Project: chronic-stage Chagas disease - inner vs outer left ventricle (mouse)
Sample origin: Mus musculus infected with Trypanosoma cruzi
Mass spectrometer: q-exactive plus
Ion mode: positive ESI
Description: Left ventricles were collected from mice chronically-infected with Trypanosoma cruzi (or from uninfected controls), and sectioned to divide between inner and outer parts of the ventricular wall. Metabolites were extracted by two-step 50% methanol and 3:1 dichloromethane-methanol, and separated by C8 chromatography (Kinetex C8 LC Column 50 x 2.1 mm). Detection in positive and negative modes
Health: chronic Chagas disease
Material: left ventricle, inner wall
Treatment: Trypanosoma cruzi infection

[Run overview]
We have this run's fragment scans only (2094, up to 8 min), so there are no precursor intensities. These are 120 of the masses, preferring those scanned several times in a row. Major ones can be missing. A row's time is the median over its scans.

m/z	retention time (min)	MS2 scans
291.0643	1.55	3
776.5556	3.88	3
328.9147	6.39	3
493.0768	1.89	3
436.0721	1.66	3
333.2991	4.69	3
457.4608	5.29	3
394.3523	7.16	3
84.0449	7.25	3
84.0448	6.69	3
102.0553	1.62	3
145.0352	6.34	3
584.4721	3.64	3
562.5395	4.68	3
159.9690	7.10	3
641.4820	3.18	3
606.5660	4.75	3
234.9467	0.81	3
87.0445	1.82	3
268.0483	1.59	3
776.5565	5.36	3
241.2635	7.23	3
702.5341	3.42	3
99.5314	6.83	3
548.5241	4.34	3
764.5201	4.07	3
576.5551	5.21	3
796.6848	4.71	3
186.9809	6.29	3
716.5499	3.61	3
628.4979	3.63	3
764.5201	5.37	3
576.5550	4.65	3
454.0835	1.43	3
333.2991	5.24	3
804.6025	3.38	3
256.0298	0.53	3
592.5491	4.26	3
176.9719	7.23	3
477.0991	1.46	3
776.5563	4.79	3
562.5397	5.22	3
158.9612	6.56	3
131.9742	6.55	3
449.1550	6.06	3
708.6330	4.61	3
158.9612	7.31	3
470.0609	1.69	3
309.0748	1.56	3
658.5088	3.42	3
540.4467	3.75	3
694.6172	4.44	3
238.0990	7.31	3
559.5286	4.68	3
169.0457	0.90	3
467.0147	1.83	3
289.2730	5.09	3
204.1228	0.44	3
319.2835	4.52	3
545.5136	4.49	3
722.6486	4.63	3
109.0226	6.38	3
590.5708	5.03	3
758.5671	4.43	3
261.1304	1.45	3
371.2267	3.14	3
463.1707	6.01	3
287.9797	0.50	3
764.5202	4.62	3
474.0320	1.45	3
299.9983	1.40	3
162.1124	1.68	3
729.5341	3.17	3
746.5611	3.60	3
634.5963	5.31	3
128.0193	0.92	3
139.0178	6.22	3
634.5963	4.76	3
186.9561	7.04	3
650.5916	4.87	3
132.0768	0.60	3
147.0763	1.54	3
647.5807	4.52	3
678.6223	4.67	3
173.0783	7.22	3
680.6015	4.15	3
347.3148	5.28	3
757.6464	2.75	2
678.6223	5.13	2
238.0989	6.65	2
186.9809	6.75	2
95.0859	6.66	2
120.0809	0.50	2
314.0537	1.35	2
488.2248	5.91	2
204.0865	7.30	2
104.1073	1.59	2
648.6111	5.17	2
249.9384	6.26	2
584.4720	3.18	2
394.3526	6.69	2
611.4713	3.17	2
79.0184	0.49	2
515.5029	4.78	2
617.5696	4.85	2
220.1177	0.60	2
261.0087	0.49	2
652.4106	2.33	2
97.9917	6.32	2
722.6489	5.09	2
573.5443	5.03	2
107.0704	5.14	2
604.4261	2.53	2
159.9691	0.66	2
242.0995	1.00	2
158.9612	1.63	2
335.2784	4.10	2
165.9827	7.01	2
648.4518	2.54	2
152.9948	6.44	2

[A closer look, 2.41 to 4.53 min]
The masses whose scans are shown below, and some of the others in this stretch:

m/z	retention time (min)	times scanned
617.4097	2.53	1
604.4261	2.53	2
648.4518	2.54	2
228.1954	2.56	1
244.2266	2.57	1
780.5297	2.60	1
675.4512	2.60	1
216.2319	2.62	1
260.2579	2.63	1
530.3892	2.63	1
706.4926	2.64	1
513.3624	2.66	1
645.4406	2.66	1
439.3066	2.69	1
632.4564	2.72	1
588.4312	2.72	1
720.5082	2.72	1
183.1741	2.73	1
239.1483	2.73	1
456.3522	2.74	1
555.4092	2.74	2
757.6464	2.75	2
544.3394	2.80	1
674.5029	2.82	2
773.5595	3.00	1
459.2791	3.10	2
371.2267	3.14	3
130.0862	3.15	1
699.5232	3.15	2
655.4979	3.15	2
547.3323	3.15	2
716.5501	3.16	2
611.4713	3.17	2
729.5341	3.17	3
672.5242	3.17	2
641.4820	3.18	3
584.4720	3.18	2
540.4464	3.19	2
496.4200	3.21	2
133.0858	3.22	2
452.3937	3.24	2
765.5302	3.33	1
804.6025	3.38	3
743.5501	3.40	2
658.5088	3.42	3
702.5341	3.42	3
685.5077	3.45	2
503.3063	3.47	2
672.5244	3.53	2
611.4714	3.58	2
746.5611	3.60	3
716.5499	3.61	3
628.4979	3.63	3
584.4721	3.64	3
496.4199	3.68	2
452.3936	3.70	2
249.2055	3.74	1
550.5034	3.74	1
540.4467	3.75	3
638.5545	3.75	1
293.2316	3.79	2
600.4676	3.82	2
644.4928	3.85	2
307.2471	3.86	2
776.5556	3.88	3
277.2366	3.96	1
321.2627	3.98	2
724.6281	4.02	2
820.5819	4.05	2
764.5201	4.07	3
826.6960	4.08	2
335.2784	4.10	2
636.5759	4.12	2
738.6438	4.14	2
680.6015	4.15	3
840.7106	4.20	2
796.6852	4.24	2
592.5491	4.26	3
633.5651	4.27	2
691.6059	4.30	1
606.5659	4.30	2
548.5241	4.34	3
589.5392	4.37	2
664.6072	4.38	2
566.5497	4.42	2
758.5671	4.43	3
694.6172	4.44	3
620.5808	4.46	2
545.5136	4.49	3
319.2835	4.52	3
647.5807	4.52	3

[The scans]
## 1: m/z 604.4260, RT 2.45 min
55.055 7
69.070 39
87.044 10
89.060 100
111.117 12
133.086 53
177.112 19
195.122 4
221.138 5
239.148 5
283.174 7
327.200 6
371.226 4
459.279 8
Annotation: Ion C28H62NO12+, likely [M+NH4]+ of C28H58O12; structure open.
Peak formulas, by exact mass: 55.055: C4H7+ | 69.070: C5H9+ | 87.044: C4H7O2+ | 89.060: C4H9O2+ | 111.117: C8H15+ | 195.122: C8H19O5+ | 221.138: C10H21O5+ | 239.148: C10H23O6+ | 283.174: C12H27O7+ | 459.279: C20H43O11+
Ranked candidates for C28H58O12 [M+NH4]+: CCCCCCC(O)COCCOCCOCCOCCOCCOCCOCCOCCOCCOCCO (in silico), p=0.17 | none of these, p=0.83

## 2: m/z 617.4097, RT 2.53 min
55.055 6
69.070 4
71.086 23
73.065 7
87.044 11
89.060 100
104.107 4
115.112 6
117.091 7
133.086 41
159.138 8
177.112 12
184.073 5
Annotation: The ion is C29H61O13+. Class: Organooxygen compounds.
Peak formulas, by exact mass: 55.055: C4H7+ | 69.070: C5H9+ | 71.086: C5H11+ | 73.065: C4H9O+ | 87.044: C4H7O2+ | 89.060: C4H9O2+ | 115.112: C7H15O+ | 117.091: C6H13O2+ | 159.138: C9H19O2+

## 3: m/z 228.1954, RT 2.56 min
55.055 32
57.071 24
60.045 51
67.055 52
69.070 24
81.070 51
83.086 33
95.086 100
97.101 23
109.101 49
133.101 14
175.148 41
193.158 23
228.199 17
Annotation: The ion is C13H26NO2+.
Peak formulas, by exact mass: 55.055: C4H7+ | 57.071: C4H9+ | 60.045: C2H6NO+ | 67.055: C5H7+ | 69.070: C5H9+ | 81.070: C6H9+ | 83.086: C6H11+ | 95.086: C7H11+ | 97.101: C7H13+ | 109.101: C8H13+ | 175.148: C13H19+ loss of 2 H2O + NH3 | 193.158: C13H21O+ loss of H2O + NH3 | 228.199: C13H26NO2+ precursor

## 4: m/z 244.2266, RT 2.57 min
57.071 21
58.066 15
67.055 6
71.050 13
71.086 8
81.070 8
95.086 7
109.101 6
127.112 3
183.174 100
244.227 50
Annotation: Ion C14H30NO2+, likely [M+H]+ of C14H29NO2; structure open.
Peak formulas, by exact mass: 57.071: C4H9+ | 58.066: C3H8N+ | 67.055: C5H7+ | 71.050: C4H7O+ | 71.086: C5H11+ | 81.070: C6H9+ | 95.086: C7H11+ | 109.101: C8H13+ | 183.174: C12H23O+ loss of C2H7NO | 244.227: C14H30NO2+ precursor

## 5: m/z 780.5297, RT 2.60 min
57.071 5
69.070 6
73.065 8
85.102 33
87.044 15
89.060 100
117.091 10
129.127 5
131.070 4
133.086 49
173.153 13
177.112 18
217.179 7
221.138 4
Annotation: Ion C36H78NO16+, likely [M+NH4]+ of C36H74O16; structure open.
Peak formulas, by exact mass: 57.071: C4H9+ | 69.070: C5H9+ | 73.065: C4H9O+ | 85.102: C6H13+ | 87.044: C4H7O2+ | 89.060: C4H9O2+ | 117.091: C6H13O2+ | 129.127: C8H17O+ | 131.070: C6H11O3+ | 173.153: C10H21O2+ | 217.179: C12H25O3+ | 221.138: C10H21O5+
Ranked candidates for C36H74O16 [M+NH4]+: CCCCCCOCCOCCOCCOCCOCCOCCOCCOCCOCCOCCOCCOCCOCCOCCOCCO, p=0.48 | none of these, p=0.52

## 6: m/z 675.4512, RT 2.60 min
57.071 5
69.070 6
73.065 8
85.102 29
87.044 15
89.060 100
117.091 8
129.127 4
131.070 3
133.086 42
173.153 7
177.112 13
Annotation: Tentative composition C32H67O14+. Another ion of the same compound would help confirm this.
Peak formulas, by exact mass: 57.071: C4H9+ | 69.070: C5H9+ | 73.065: C4H9O+ | 85.102: C6H13+ | 87.044: C4H7O2+ | 89.060: C4H9O2+ | 117.091: C6H13O2+ | 173.153: C10H21O2+

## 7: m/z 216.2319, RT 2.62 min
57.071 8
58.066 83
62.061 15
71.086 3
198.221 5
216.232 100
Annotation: Ion C13H30NO+, likely [M+H]+ of C13H29NO; structure open.
Peak formulas, by exact mass: 57.071: C4H9+ | 58.066: C3H8N+ | 62.061: C2H8NO+ | 198.221: C13H28N+ loss of H2O | 216.232: C13H30NO+ precursor

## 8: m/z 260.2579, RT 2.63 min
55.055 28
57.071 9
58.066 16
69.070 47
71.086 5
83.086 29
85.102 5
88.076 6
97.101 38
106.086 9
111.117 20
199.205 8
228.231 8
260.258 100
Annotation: The ion is C15H34NO2+.
Peak formulas, by exact mass: 55.055: C4H7+ | 57.071: C4H9+ | 58.066: C3H8N+ | 69.070: C5H9+ | 71.086: C5H11+ | 83.086: C6H11+ | 85.102: C6H13+ | 88.076: C4H10NO+ | 97.101: C7H13+ | 106.086: C4H12NO2+ | 111.117: C8H15+ | 199.205: C13H27O+ loss of C2H7NO | 228.231: C14H30NO+ loss of CH4O | 260.258: C15H34NO2+ precursor

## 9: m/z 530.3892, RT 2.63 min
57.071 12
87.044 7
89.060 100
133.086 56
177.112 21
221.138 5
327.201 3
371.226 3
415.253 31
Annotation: Tentatively CCCCCCCOCCOCCOCCOCCOCCOCCOCCOCCOCCO (C25H52O10, [M+NH4]+).
Peak formulas, by exact mass: 57.071: C4H9+ | 87.044: C4H7O2+ | 89.060: C4H9O2+ | 221.138: C10H21O5+ | 415.253: C18H39O10+
Ranked candidates for C25H52O10 [M+NH4]+: CCCCCCCOCCOCCOCCOCCOCCOCCOCCOCCOCCO, p=0.63 | none of these, p=0.37

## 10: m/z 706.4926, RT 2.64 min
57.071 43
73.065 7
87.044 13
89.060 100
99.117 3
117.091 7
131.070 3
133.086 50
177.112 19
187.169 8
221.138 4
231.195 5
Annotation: Ion C33H72NO14+, likely [M+NH4]+ of C33H68O14; structure open. Class: Organooxygen compounds.
Peak formulas, by exact mass: 57.071: C4H9+ | 73.065: C4H9O+ | 87.044: C4H7O2+ | 89.060: C4H9O2+ | 117.091: C6H13O2+ | 187.169: C11H23O2+ | 221.138: C10H21O5+ | 231.195: C13H27O3+
Ranked candidates for C33H68O14 [M+NH4]+: CCCCCCCOCCOCCOCCOCCOCCOCCOCCOCCOCCOCCOCCOCCOCCO (in silico), p=0.19 | none of these, p=0.81

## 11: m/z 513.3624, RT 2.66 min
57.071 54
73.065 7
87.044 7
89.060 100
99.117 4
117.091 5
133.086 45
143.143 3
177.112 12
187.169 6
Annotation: Comes out with scan 9, and the two masses fit one molecule, C25H52O10, as [M+NH4]+ there and [M+H]+ here. The ion is then C25H53O10+.
Peak formulas, by exact mass: 57.071: C4H9+ | 73.065: C4H9O+ | 87.044: C4H7O2+ | 89.060: C4H9O2+ | 99.117: C7H15+ | 117.091: C6H13O2+ | 187.169: C11H23O2+

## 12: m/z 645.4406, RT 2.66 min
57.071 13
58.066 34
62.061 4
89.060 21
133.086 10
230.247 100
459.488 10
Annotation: Tentative composition C31H65O13+. A better scan would help confirm this. Much of the strong signal is not assigned to this ion.

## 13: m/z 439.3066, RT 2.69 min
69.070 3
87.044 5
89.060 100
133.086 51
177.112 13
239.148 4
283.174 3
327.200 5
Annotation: Low-mass fragments fit 89.060 C4H9O2+, 87.044 C4H7O2+. Commonly read as 89.060 (polyethylene glycol unit), though other structures fit. Formula candidates: C25H43O6+ 0.16.

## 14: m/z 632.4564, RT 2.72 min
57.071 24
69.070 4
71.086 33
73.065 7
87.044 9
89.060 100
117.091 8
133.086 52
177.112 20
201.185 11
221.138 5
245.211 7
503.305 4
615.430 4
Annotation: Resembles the [M+NH4]+ spectrum of Polidocanol (CCCCCCCCCCCCOCCOCCOCCOCCOCCOCCOCCOCCOCCO, m/z 600.4681); the precursor differs by +O2. Ion C30H66NO12+, neutral C30H62O12. Suggests two more oxygens. Treat the relationship as a lead only.
Peak formulas, by exact mass: 57.071: C4H9+ | 69.070: C5H9+ | 71.086: C5H11+ | 73.065: C4H9O+ | 87.044: C4H7O2+ | 89.060: C4H9O2+ | 117.091: C6H13O2+ | 201.185: C12H25O2+ | 221.138: C10H21O5+ | 245.211: C14H29O3+ | 615.430: C30H63O12+ loss of NH3

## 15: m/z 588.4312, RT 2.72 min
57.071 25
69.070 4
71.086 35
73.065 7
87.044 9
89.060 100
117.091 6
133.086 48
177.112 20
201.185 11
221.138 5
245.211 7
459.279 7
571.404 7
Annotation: Ion C28H62NO11+, likely [M+NH4]+ of C28H58O11; structure open.
Peak formulas, by exact mass: 57.071: C4H9+ | 69.070: C5H9+ | 71.086: C5H11+ | 73.065: C4H9O+ | 87.044: C4H7O2+ | 89.060: C4H9O2+ | 117.091: C6H13O2+ | 201.185: C12H25O2+ | 221.138: C10H21O5+ | 245.211: C14H29O3+ | 459.279: C20H43O11+ | 571.404: C28H59O11+ loss of NH3
Ranked candidates for C28H58O11 [M+NH4]+: CCCCCCCCOCCOCCOCCOCCOCCOCCOCCOCCOCCOCCO, p=0.43 | none of these, p=0.57

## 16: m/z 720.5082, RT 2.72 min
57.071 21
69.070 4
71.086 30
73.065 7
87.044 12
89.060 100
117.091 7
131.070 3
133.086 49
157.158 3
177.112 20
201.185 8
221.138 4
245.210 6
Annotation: Ion C34H74NO14+, likely [M+NH4]+ of C34H70O14; structure open. Class: Organooxygen compounds.
Peak formulas, by exact mass: 57.071: C4H9+ | 69.070: C5H9+ | 71.086: C5H11+ | 73.065: C4H9O+ | 87.044: C4H7O2+ | 89.060: C4H9O2+ | 117.091: C6H13O2+ | 201.185: C12H25O2+ | 221.138: C10H21O5+ | 245.210: C14H29O3+
Ranked candidates for C34H70O14 [M+NH4]+: CCCCCCCCOCCOCCOCCOCCOCCOCCOCCOCCOCCOCCOCCOCCOCCO, p=0.43 | none of these, p=0.57

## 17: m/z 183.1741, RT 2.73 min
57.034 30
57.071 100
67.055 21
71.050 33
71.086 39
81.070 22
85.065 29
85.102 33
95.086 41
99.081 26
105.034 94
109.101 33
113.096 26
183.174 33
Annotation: The ion is C12H23O+.
Peak formulas, by exact mass: 57.034: C3H5O+ | 57.071: C4H9+ | 67.055: C5H7+ | 71.050: C4H7O+ | 71.086: C5H11+ | 81.070: C6H9+ | 85.065: C5H9O+ loss of C7H14 | 85.102: C6H13+ loss of C6H10O | 95.086: C7H11+ loss of C5H12O | 99.081: C6H11O+ loss of C6H12 | 109.101: C8H13+ loss of C4H10O | 113.096: C7H13O+ loss of C5H10 | 183.174: C12H23O+ precursor

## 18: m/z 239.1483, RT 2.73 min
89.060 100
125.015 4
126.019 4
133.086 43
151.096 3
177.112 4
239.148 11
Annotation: The ion is C10H23O6+. May be an in-source fragment.
Peak formulas, by exact mass: 89.060: C4H9O2+ | 239.148: C10H23O6+ precursor

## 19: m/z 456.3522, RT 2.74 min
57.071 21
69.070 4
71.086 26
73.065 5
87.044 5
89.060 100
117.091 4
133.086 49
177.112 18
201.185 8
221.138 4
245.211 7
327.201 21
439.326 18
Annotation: Ion C22H50NO8+, likely [M+NH4]+ of C22H46O8; structure open.
Peak formulas, by exact mass: 57.071: C4H9+ | 71.086: C5H11+ | 73.065: C4H9O+ | 87.044: C4H7O2+ | 89.060: C4H9O2+ | 201.185: C12H25O2+ | 221.138: C10H21O5+ | 245.211: C14H29O3+ | 327.201: C14H31O8+ | 439.326: C22H47O8+ loss of NH3
Ranked candidates for C22H46O8 [M+NH4]+: CCCCCCCCOCCOCCOCCOCCOCCOCCOCCO, p=0.47 | CCCCC(CC)COCCOCCOCCOCCOCCOCCOCCO, p=0.09 | none of these, p=0.44

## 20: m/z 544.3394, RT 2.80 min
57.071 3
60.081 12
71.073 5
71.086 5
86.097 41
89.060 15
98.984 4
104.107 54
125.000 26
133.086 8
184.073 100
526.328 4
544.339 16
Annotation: Tentative composition C26H52NNaO7P+. Another ion of the same compound would help confirm this.
Peak formulas, by exact mass: 60.081: C3H10N+ | 71.086: C5H11+ | 86.097: C5H12N+ | 104.107: C5H14NO+ | 526.328: C26H50NNaO6P+ loss of H2O | 544.339: C26H52NNaO7P+ precursor

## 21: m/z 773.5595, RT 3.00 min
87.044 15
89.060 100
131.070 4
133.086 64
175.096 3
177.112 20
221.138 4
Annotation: Low-mass fragments fit 89.060 C4H9O2+, 87.044 C4H7O2+. Commonly read as 89.060 (polyethylene glycol unit), though other structures fit.

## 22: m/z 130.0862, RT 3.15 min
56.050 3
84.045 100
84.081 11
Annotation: Tentatively Pipecolic acid, O=C(O)C1CCCCN1 (C6H11NO2, [M+H]+). Class: Carboxylic acids and derivatives.
Peak formulas, by exact mass: 84.045: C4H6NO+ loss of C2H6O | 84.081: C5H10N+ loss of CH2O2
Ranked candidates for C6H11NO2 [M+H]+: Pipecolic acid, O=C(O)C1CCCCN1, p=0.65 | none of these, p=0.35

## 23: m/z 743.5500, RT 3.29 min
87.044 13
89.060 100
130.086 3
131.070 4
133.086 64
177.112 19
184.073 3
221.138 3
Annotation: [M+H]+ of C38H78O13; a weak lead is CCCCCCCCCCCCCCOCCOCCOCCOCCOCCOCCOCCOCCOCCOCCOCCOCCO or something close to it.
Peak formulas, by exact mass: 87.044: C4H7O2+ | 89.060: C4H9O2+

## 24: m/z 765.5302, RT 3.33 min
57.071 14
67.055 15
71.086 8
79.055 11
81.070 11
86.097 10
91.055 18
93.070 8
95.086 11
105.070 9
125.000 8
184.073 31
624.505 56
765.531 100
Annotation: Elutes with scan 23, and the two masses fit one molecule, C38H78O13, as [M+H]+ there and [M+Na]+ here. Without that clue: Low-mass fragments fit 105.070 C8H9+, 95.086 C7H11+, 93.070 C7H9+, 91.055 C7H7+, 86.097 C5H12N+, 81.070 C6H9+, 79.055 C6H7+, 71.086 C5H11+, 67.055 C5H7+, 57.071 C4H9+. Commonly read as 91.055 (benzyl or tropylium), though other structures fit.

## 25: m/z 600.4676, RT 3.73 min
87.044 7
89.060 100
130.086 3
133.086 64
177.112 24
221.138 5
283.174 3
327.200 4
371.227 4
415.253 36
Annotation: Likely Polidocanol, CCCCCCCCCCCCOCCOCCOCCOCCOCCOCCOCCOCCOCCO or a close isomer (C30H62O10, [M+NH4]+). Class: Organooxygen compounds.
Peak formulas, by exact mass: 87.044: C4H7O2+ | 89.060: C4H9O2+ | 221.138: C10H21O5+ | 415.253: C18H39O10+

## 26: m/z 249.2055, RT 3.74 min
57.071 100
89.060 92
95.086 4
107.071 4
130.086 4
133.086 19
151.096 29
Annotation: Likely 2-[2-(2-heptoxyethoxy)ethoxy]ethanol, CCCCCCCOCCOCCOCCO (C13H28O4, [M+H]+).
Peak formulas, by exact mass: 57.071: C4H9+ (*CCCC) | 89.060: C4H9O2+ (*CCOCCO) | 107.071: C4H11O3+ (*OCCOCCO) | 151.096: C6H15O4+ (*OCCOCCOCCO)
Ranked candidates for C13H28O4 [M+H]+: 2-[2-(2-heptoxyethoxy)ethoxy]ethanol, CCCCCCCOCCOCCOCCO, p=0.75 | none of these, p=0.25

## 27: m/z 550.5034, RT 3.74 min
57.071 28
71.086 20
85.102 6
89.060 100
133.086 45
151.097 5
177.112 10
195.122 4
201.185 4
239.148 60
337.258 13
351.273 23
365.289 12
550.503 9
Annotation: Ion C31H68NO6+, likely [M+NH4]+ of C31H64O6; structure open.
Peak formulas, by exact mass: 57.071: C4H9+ | 71.086: C5H11+ | 85.102: C6H13+ | 151.097: C6H15O4+ | 239.148: C10H23O6+ | 337.258: C17H37O6+ | 351.273: C18H39O6+ | 365.289: C19H41O6+ | 550.503: C31H68NO6+ precursor
Ranked candidates for C31H64O6 [M+NH4]+: CCCCCCCCCCCCCOCCOCCOCCOCCOCCOCCCCCCCC, p=0.24 | CCCCCCCCCCCCCCCCCCCCCOCCOCCOCCOCCOCCO (in silico), p=0.06 | none of these, p=0.70

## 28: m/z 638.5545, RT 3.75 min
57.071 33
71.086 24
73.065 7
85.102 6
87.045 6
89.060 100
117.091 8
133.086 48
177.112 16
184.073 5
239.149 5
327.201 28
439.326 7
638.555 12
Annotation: Ion C35H76NO8+, likely [M+NH4]+ of C35H72O8; structure open.
Peak formulas, by exact mass: 57.071: C4H9+ | 71.086: C5H11+ | 73.065: C4H9O+ | 85.102: C6H13+ | 87.045: C4H7O2+ | 117.091: C6H13O2+ | 239.149: C10H23O6+ | 327.201: C14H31O8+ | 439.326: C22H47O8+ | 638.555: C35H76NO8+ precursor
Ranked candidates for C35H72O8 [M+NH4]+: CCCCCCCCCCCCCOCCOCCOCCOCCOCCOCCOCCOCCCCCCCC, p=0.21 | CCCCCCCCCCCCCCCCCCCCCOCCOCCOCCOCCOCCOCCOCCO (in silico), p=0.04 | none of these, p=0.75

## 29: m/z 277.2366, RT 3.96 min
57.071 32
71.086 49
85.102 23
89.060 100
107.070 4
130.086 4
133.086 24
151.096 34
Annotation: Tentatively 2-[2-(2-nonoxyethoxy)ethoxy]ethanol, CCCCCCCCCOCCOCCOCCO (C15H32O4, [M+H]+). Class: Organooxygen compounds.
Peak formulas, by exact mass: 57.071: C4H9+ | 71.086: C5H11+ | 85.102: C6H13+ | 151.096: C6H15O4+
Ranked candidates for C15H32O4 [M+H]+: 2-[2-(2-nonoxyethoxy)ethoxy]ethanol, CCCCCCCCCOCCOCCOCCO, p=0.64 | none of these, p=0.36

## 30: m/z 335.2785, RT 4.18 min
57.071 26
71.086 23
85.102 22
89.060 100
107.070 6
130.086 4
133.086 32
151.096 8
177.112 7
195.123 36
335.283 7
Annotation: [M+H]+ of C18H38O5; a weak lead is 2-[2-[2-(2-decoxyethoxy)ethoxy]ethoxy]ethanol, CCCCCCCCCCOCCOCCOCCOCCO or something close to it.
Peak formulas, by exact mass: 57.071: C4H9+ | 71.086: C5H11+ | 85.102: C6H13+ | 107.070: C4H11O3+ | 151.096: C6H15O4+ | 195.123: C8H19O5+ | 335.283: C18H39O5+ precursor

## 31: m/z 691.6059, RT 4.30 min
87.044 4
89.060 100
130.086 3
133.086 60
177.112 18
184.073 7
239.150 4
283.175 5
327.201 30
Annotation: Formula candidates: C40H83O8+ 0.70. If right, neutral C40H82O8, [M+H]+. If C40H83O8+: assigned ions: 327.201 C14H31O8+, 283.175 C12H27O7+, 239.150 C10H23O6+, 87.044 C4H7O2+.

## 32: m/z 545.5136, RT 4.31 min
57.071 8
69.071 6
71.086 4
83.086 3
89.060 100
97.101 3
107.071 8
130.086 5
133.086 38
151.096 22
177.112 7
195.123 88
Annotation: [M+H]+ of C33H68O5; a weak lead is 2-[2-[2-(2-pentacosoxyethoxy)ethoxy]ethoxy]ethanol, CCCCCCCCCCCCCCCCCCCCCCCCCOCCOCCOCCOCCO or something close to it.
Peak formulas, by exact mass: 57.071: C4H9+ | 69.071: C5H9+ | 71.086: C5H11+ | 107.071: C4H11O3+ | 151.096: C6H15O4+ | 195.123: C8H19O5+

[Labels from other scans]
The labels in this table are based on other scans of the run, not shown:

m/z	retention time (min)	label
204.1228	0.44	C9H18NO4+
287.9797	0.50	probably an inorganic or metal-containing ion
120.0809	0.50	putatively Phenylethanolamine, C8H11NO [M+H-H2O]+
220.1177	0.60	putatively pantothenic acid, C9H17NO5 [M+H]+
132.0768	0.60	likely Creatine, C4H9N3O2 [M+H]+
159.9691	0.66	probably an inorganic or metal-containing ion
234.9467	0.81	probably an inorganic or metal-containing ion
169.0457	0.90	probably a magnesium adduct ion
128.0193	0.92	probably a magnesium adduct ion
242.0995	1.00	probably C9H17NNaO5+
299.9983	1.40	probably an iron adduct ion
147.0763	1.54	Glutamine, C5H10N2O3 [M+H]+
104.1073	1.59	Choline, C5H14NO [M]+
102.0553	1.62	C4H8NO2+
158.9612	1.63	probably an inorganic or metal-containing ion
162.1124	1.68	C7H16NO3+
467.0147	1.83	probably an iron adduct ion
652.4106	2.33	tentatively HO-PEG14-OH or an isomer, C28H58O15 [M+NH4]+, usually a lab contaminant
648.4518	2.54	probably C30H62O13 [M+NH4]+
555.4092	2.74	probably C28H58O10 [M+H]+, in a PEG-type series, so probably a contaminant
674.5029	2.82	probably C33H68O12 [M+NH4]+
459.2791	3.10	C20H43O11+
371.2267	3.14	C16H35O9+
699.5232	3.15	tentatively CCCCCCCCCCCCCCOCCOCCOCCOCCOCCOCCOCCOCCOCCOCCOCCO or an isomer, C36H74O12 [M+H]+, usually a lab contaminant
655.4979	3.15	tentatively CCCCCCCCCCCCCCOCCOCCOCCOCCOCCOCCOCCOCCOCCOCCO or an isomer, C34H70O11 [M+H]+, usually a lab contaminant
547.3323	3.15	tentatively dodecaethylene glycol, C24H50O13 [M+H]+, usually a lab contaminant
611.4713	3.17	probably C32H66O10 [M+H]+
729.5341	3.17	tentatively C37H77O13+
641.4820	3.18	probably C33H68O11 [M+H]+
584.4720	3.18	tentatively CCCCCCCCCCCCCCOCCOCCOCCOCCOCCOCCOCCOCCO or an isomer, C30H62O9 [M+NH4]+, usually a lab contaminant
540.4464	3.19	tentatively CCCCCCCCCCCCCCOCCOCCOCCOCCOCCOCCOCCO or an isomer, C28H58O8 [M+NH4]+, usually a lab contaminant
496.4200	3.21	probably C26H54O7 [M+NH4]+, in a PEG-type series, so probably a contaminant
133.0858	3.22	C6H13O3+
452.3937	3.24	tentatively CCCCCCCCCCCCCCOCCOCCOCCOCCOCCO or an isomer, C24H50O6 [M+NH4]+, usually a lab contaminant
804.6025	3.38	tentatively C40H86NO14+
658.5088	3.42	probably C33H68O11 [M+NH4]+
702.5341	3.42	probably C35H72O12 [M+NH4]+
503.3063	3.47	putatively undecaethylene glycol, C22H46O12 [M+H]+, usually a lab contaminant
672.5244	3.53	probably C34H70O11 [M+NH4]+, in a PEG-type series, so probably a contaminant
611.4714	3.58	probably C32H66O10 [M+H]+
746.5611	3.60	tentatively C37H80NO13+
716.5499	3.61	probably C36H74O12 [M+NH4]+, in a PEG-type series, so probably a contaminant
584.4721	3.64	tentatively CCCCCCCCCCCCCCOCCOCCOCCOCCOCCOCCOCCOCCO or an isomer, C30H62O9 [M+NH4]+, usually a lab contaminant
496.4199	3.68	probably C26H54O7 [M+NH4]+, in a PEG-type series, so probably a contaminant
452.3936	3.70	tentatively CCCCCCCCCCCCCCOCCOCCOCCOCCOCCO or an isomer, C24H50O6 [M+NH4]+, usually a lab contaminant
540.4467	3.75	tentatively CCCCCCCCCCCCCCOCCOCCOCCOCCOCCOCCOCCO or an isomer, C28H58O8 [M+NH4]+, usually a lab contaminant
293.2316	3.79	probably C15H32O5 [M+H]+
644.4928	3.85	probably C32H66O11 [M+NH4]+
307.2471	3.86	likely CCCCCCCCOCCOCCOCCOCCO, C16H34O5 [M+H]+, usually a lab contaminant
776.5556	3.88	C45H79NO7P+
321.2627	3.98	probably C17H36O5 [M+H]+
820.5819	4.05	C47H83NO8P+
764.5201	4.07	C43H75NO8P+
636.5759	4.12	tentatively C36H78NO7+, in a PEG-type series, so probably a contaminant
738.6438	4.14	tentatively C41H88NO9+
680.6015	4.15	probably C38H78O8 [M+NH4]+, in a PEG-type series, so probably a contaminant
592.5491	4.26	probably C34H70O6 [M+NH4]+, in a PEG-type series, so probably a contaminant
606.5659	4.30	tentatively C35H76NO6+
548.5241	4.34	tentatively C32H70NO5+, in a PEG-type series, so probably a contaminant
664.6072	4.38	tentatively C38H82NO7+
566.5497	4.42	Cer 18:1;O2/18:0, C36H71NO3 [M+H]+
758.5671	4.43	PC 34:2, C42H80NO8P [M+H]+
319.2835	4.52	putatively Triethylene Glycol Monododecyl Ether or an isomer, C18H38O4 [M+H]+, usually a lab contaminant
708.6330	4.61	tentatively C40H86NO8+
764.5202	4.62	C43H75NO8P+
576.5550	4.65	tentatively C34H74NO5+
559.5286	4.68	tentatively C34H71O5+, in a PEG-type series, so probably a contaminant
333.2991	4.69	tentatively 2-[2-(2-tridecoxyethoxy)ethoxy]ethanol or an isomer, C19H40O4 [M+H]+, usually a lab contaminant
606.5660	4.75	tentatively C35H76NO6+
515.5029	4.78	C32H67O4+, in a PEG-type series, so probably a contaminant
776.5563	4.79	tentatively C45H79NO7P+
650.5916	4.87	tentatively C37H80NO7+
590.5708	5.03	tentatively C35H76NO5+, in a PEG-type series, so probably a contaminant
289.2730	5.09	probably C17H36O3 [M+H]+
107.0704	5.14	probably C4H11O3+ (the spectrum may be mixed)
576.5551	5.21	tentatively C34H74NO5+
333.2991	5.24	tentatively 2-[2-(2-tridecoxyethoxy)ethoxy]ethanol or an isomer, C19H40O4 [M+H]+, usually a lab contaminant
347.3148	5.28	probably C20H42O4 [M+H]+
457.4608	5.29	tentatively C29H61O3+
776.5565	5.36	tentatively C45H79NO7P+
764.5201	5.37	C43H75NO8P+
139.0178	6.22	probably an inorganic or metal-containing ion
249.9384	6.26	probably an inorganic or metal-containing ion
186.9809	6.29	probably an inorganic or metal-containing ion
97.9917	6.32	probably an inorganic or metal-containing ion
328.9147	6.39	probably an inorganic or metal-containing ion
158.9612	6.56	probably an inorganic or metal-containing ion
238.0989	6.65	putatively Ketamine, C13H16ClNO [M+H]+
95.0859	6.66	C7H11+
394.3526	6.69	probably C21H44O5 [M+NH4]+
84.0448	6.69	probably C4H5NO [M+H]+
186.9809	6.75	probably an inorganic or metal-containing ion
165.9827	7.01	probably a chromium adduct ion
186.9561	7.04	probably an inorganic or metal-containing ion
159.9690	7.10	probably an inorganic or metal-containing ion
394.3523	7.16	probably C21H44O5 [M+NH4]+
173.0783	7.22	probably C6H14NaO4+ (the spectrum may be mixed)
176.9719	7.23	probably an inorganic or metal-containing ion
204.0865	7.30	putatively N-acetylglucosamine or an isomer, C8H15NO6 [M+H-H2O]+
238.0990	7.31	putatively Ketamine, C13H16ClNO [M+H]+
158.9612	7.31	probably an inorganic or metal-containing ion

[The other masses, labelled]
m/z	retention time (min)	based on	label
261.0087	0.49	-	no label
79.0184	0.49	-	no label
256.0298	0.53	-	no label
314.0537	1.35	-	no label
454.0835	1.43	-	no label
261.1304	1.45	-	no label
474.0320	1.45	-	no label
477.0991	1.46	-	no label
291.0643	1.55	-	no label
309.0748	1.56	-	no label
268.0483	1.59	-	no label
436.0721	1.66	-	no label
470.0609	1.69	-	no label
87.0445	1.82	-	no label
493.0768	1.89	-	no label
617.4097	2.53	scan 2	C29H61O13+
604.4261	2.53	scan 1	probably C28H58O12 [M+NH4]+
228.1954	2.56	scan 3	C13H26NO2+
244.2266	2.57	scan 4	probably C14H29NO2 [M+H]+
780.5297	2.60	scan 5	probably C36H74O16 [M+NH4]+
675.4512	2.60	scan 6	tentatively C32H67O14+
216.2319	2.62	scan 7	probably C13H29NO [M+H]+
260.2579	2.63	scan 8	C15H34NO2+
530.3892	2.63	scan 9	tentatively CCCCCCCOCCOCCOCCOCCOCCOCCOCCOCCOCCO, C25H52O10 [M+NH4]+, usually a lab contaminant
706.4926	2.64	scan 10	probably C33H68O14 [M+NH4]+, in a PEG-type series, so probably a contaminant
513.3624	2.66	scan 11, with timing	probably [M+H]+ of the molecule that gives 530.3892 (tentatively CCCCCCCOCCOCCOCCOCCOCCOCCOCCOCCOCCO), usually a lab contaminant
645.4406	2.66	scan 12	tentatively C31H65O13+ (the spectrum may be mixed)
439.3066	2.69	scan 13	no label
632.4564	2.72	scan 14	probably C30H62O12 [M+NH4]+, in a PEG-type series, so probably a contaminant
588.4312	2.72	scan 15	probably C28H58O11 [M+NH4]+, in a PEG-type series, so probably a contaminant
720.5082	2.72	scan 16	probably C34H70O14 [M+NH4]+, in a PEG-type series, so probably a contaminant
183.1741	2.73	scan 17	C12H23O+
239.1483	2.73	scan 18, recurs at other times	C10H23O6+ (perhaps background, or a peak's tail)
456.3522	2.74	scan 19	probably C22H46O8 [M+NH4]+, in a PEG-type series, so probably a contaminant
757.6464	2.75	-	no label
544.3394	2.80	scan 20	tentatively C26H52NNaO7P+
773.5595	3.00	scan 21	no label
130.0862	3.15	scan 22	tentatively Pipecolic acid, C6H11NO2 [M+H]+
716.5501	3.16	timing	probably [M+NH4]+ of the molecule that gives 699.5232 (C36H74O12), usually a lab contaminant
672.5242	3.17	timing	probably [M+NH4]+ of the molecule that gives 655.4979 (C34H70O11), usually a lab contaminant
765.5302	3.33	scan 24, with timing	probably [M+Na]+ of the molecule that gives 743.5501 (C38H78O13), usually a lab contaminant
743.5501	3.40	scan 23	tentatively CCCCCCCCCCCCCCOCCOCCOCCOCCOCCOCCOCCOCCOCCOCCOCCOCCO or an isomer, C38H78O13 [M+H]+, usually a lab contaminant
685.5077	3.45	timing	probably [M+H]+ of the molecule that gives 702.5341 (C35H72O12)
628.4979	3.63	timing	probably [M+NH4]+ of the molecule that gives 611.4714 (C32H66O10)
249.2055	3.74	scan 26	likely 2-[2-(2-heptoxyethoxy)ethoxy]ethanol, C13H28O4 [M+H]+, usually a lab contaminant
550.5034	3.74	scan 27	probably C31H64O6 [M+NH4]+, in a PEG-type series, so probably a contaminant
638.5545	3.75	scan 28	probably C35H72O8 [M+NH4]+, in a PEG-type series, so probably a contaminant
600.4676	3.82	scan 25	likely Polidocanol or an isomer, C30H62O10 [M+NH4]+, usually a lab contaminant
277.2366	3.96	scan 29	tentatively 2-[2-(2-nonoxyethoxy)ethoxy]ethanol, C15H32O4 [M+H]+, usually a lab contaminant
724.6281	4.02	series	probably a PEG-type polymer or detergent, in a series with steps of C2H4O
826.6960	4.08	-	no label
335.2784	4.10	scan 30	tentatively 2-[2-[2-(2-decoxyethoxy)ethoxy]ethoxy]ethanol or an isomer, C18H38O5 [M+H]+, usually a lab contaminant
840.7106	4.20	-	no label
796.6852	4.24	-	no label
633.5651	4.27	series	probably a PEG-type polymer or detergent, in a series with steps of C2H4O
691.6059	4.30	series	probably a PEG-type polymer or detergent, in a series with steps of C2H4O
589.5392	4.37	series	probably a PEG-type polymer or detergent, in a series with steps of C2H4O
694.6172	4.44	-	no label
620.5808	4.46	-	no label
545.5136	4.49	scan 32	tentatively 2-[2-[2-(2-pentacosoxyethoxy)ethoxy]ethoxy]ethanol or an isomer, C33H68O5 [M+H]+, usually a lab contaminant
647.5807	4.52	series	probably a PEG-type polymer or detergent, in a series with steps of C2H4O
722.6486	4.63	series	probably a PEG-type polymer or detergent, in a series with steps of C2H4O
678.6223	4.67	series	probably a PEG-type polymer or detergent, in a series with steps of C2H4O
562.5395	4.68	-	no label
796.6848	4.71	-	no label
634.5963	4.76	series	probably a PEG-type polymer or detergent, in a series with steps of C2H4O
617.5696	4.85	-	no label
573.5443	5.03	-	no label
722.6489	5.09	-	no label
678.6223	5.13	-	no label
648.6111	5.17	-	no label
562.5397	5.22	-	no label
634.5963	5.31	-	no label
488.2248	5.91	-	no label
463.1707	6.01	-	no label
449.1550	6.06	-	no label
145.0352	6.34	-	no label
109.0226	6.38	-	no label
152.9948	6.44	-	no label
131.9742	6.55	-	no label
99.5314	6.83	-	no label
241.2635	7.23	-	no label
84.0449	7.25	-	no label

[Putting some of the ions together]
- At 2.63 min, 2 masses probably come from one molecule, tentatively CCCCCCCOCCOCCOCCOCCOCCOCCOCCOCCOCCO (C25H52O10), usually a lab contaminant: 530.3892 [M+NH4]+ and 513.3624 [M+H]+.
- At 3.15 min, 2 masses probably come from one molecule, tentatively CCCCCCCCCCCCCCOCCOCCOCCOCCOCCOCCOCCOCCOCCOCCOCCO or an isomer (C36H74O12), usually a lab contaminant: 699.5232 [M+H]+ and 716.5501 [M+NH4]+.
- At 3.15 min, 2 masses probably come from one molecule, tentatively CCCCCCCCCCCCCCOCCOCCOCCOCCOCCOCCOCCOCCOCCOCCO or an isomer (C34H70O11), usually a lab contaminant: 655.4979 [M+H]+ and 672.5242 [M+NH4]+.
- At 3.40 min, 2 masses probably come from one molecule, tentatively CCCCCCCCCCCCCCOCCOCCOCCOCCOCCOCCOCCOCCOCCOCCOCCOCCO or an isomer (C38H78O13), usually a lab contaminant: 743.5501 [M+H]+ and 765.5302 [M+Na]+.
- At 3.42 min, 2 masses probably come from one molecule, C35H72O12: 702.5341 [M+NH4]+ and 685.5077 [M+H]+.
- At 3.58 min, 2 masses probably come from one molecule, C32H66O10: 611.4714 [M+H]+ and 628.4979 [M+NH4]+.